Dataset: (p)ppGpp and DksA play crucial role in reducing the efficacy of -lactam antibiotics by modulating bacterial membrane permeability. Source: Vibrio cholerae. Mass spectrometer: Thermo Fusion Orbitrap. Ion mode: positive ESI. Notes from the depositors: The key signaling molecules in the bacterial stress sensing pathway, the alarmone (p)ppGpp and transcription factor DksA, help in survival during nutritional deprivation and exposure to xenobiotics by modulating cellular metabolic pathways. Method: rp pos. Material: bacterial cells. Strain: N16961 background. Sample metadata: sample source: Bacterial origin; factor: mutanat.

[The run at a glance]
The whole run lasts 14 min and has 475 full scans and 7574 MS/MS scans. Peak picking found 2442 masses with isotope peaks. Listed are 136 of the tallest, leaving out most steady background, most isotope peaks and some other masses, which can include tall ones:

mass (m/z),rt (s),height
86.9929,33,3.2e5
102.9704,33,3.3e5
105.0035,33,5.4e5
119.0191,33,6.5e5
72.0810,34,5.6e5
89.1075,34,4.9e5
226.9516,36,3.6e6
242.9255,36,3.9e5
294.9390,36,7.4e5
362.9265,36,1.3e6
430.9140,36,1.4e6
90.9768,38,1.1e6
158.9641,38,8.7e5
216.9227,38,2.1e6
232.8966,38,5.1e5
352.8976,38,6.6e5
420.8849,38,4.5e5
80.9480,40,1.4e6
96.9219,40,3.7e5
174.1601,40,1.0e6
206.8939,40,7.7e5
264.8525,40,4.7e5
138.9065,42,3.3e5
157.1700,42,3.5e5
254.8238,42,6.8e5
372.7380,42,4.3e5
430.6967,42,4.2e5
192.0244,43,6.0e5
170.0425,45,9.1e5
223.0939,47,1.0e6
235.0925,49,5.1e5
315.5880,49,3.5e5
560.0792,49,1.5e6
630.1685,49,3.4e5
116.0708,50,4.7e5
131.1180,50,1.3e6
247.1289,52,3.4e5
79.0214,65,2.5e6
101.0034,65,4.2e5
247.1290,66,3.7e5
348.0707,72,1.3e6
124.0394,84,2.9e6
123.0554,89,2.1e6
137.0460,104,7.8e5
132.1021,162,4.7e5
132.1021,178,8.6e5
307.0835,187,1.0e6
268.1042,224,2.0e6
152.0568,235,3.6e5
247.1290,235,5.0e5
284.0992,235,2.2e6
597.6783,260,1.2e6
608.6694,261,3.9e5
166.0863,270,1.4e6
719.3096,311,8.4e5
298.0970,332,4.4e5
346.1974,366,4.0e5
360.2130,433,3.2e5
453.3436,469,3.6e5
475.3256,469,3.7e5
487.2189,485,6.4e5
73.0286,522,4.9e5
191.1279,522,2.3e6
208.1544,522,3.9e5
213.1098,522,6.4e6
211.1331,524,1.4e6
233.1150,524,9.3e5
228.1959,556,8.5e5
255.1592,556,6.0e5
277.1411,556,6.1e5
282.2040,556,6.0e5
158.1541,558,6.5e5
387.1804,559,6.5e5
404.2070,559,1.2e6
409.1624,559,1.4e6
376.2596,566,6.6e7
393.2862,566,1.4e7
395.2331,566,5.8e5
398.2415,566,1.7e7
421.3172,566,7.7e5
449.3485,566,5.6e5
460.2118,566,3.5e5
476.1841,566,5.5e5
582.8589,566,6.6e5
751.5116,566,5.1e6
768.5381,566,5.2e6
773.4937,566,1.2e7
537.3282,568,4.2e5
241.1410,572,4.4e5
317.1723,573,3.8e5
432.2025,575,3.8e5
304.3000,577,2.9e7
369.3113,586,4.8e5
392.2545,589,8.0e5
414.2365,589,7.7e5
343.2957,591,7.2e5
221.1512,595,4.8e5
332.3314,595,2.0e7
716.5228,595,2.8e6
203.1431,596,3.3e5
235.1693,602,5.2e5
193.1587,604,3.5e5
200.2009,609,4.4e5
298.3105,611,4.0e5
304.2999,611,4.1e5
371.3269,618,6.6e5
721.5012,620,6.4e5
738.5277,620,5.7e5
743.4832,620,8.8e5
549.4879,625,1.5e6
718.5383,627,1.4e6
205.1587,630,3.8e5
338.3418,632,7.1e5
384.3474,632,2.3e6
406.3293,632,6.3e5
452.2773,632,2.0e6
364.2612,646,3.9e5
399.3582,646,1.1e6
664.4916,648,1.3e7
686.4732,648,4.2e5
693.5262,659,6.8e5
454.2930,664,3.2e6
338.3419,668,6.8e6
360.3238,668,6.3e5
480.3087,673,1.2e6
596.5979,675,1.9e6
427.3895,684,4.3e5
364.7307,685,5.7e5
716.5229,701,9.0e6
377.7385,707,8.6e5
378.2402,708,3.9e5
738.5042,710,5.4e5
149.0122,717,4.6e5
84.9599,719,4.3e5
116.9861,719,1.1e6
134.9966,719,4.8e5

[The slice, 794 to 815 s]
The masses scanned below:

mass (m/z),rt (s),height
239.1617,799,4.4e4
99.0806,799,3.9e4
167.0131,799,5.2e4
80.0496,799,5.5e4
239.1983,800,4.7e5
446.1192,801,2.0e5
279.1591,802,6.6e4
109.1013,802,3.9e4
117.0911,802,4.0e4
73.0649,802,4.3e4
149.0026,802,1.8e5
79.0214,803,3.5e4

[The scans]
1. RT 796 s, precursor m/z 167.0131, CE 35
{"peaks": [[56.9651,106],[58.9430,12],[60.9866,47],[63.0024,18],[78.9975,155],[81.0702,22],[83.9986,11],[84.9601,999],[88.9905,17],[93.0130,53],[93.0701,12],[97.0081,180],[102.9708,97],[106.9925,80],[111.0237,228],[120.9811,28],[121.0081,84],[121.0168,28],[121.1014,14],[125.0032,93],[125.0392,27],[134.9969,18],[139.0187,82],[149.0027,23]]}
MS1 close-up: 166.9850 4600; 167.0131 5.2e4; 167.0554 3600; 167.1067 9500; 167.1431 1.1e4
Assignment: Probably not a sample metabolite as such: calcium adduct ion, CaC5H7N2O2+.

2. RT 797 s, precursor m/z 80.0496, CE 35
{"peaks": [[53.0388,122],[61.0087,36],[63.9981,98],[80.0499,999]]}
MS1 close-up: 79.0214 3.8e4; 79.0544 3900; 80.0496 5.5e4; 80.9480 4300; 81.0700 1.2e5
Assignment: Ion formula probably C5H6N+.

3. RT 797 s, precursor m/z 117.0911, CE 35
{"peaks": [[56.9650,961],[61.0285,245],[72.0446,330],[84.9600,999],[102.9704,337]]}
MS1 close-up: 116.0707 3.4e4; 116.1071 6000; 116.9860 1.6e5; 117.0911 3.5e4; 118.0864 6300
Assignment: Ion C6H13O2+, likely [M+H]+ of C6H12O2; structure open. Some main peaks are unassigned, so the spectrum may be mixed. The spectrum may be mixed.

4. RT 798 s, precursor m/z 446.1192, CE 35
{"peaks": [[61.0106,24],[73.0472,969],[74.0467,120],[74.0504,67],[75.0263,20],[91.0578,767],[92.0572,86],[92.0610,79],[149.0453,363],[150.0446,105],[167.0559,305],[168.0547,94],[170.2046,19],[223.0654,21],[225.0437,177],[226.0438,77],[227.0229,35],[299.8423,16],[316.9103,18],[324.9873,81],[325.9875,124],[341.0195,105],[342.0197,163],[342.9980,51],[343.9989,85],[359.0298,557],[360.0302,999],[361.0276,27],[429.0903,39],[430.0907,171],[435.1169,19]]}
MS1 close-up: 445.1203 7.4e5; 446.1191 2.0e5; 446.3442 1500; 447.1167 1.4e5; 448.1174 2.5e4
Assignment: Likely siloxane background ion.

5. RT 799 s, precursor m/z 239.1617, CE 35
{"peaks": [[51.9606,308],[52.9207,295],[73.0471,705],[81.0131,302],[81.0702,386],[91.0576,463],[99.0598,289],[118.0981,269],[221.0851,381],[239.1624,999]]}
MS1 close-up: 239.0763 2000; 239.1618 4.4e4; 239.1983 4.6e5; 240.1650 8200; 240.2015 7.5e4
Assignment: Likely siloxane background ion. This scan alone may not settle the call. The spectrum may be mixed.

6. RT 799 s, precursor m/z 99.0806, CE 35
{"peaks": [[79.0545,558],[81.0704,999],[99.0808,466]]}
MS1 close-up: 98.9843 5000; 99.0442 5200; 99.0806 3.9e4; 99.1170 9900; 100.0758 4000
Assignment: Ion C6H11O+, likely [M+H]+ of C6H10O; structure open.
Assigned peaks:
99.0808 precursor
81.0704 C6H9+ loss of H2O
Structure candidates for C6H10O [M+H]+, most likely first:
Cyclohexanone, O=C1CCCCC1: 12%
4-Hexenal, CC=CCCC=O: 6%
5-Hexene-2-one, C=CCCC(C)=O: 3%
other: 79%

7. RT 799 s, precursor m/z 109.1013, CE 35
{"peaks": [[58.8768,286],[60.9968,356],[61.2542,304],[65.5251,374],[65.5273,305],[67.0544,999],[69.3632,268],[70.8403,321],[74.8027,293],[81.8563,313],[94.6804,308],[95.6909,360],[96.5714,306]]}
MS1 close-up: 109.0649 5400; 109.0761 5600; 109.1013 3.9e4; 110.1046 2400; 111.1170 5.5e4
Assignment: The ion is C8H13+. This scan alone may not settle the call. Some main peaks are unassigned, so the spectrum may be mixed.

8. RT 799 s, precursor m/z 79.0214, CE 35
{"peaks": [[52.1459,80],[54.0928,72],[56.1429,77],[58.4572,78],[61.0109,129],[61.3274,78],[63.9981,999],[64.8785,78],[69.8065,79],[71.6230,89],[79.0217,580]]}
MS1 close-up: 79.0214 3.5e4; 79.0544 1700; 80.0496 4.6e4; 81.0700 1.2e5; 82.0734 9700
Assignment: Best structure, with high confidence: Dimethyl sulfoxide, C[S+](C)[O-] (C2H6OS, [M+H]+).
Assigned peaks:
79.0217 precursor
61.0109 C2H5S+ loss of H2O
Structure candidates for C2H6OS [M+H]+, most likely first:
Dimethyl sulfoxide, C[S+](C)[O-]: 90%
other: 10%

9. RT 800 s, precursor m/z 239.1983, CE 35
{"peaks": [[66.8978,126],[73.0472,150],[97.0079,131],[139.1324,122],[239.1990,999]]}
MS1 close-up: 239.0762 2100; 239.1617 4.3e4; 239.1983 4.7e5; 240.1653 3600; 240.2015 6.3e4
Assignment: Likely siloxane background ion. This scan alone may not settle the call.

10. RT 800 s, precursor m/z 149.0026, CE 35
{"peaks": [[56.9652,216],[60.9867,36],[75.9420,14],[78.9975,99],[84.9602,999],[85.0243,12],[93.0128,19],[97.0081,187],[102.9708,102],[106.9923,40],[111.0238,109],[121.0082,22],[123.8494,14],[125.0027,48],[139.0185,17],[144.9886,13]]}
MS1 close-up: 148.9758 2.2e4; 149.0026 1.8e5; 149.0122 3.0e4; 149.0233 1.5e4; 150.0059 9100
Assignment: Probably not a sample metabolite as such: calcium adduct ion, CaC5H5N2O+.

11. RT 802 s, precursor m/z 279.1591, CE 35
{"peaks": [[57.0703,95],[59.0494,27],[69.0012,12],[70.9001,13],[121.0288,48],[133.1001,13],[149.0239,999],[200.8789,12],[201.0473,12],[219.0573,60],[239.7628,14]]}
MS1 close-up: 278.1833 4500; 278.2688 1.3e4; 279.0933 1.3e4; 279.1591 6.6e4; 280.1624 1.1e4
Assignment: Likely Dibutyl phthalate, CCCCOC(=O)c1ccccc1C(=O)OCCCC or a close isomer (C16H22O4, [M+H]+). Class: Benzene and substituted derivatives.
Assigned peaks:
149.0239 C8H5O3+
121.0288 C7H5O2+
57.0703 C4H9+

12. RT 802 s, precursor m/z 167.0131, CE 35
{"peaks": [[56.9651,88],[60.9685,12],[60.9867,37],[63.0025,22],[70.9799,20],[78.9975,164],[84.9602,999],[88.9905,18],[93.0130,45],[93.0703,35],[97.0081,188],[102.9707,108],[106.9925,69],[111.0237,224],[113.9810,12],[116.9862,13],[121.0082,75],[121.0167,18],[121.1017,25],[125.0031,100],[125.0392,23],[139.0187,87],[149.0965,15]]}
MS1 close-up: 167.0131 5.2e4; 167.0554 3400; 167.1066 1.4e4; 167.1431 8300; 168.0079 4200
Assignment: Probably not a sample metabolite as such: calcium adduct ion, CaC5H7N2O2+.

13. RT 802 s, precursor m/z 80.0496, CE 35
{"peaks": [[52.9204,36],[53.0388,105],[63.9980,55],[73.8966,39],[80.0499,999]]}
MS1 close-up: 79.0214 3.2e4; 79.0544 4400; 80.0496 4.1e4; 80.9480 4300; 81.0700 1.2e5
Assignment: The ion is C5H6N+.

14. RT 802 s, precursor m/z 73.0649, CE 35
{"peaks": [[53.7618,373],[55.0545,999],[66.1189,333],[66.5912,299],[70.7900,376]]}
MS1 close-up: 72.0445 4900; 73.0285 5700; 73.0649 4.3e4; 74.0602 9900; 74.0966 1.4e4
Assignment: The ion is C4H9O+. This scan alone may not settle the call. Some main peaks are unassigned, so the spectrum may be mixed.

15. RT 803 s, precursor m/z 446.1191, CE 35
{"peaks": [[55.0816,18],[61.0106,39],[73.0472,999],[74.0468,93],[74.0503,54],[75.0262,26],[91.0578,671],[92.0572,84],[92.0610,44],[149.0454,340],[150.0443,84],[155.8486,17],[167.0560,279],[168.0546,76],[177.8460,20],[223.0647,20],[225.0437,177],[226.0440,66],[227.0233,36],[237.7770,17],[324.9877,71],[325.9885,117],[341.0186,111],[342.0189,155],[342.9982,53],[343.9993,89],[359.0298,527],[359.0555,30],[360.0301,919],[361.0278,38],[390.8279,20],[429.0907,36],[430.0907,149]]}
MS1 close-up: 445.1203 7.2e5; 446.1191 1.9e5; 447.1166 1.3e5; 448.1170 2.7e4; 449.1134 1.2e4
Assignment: Likely siloxane background ion.

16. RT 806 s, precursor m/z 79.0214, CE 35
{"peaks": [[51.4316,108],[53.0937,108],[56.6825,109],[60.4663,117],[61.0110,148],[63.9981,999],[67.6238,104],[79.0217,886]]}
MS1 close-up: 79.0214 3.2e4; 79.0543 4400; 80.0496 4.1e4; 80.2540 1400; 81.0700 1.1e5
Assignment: Best structure, with high confidence: Dimethyl sulfoxide, C[S+](C)[O-] (C2H6OS, [M+H]+).
Assigned peaks:
79.0217 precursor
61.0110 C2H5S+ loss of H2O
Structure candidates for C2H6OS [M+H]+, most likely first:
Dimethyl sulfoxide, C[S+](C)[O-]: 90%
other: 10%

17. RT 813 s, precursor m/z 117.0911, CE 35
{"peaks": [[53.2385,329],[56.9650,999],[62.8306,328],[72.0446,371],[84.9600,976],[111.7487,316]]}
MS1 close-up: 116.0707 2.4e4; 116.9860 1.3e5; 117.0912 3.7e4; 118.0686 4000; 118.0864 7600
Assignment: Ion C6H13O2+, likely [M+H]+ of C6H12O2; structure open. Some main peaks are unassigned, so the spectrum may be mixed. The spectrum may be mixed.

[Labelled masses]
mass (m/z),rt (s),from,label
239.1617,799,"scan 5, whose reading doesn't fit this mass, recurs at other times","unknown (perhaps background, or a peak's tail)"
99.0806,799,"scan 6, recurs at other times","probably C6H10O [M+H]+ (perhaps background, or a peak's tail)"
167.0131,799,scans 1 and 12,probably a calcium adduct ion
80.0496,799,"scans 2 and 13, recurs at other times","tentatively C5H6N+ (perhaps background, or a peak's tail)"
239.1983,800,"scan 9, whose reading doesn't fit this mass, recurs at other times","unknown (perhaps background, or a peak's tail)"
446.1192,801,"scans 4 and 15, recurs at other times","probably a siloxane background ion (perhaps background, or a peak's tail)"
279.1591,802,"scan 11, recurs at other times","likely Dibutyl phthalate or an isomer, C16H22O4 [M+H]+, usually a lab contaminant (perhaps background, or a peak's tail)"
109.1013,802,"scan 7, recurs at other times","probably C8H13+ (the spectrum may be mixed) (perhaps background, or a peak's tail)"
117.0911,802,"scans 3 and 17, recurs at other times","probably C6H12O2 [M+H]+ (the spectrum may be mixed) (perhaps background, or a peak's tail)"
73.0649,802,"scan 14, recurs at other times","probably C4H9O+ (the spectrum may be mixed) (perhaps background, or a peak's tail)"
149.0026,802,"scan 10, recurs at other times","probably a calcium adduct ion (perhaps background, or a peak's tail)"
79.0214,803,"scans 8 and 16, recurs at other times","Dimethyl sulfoxide, C2H6OS [M+H]+, usually a lab contaminant (perhaps background, or a peak's tail)"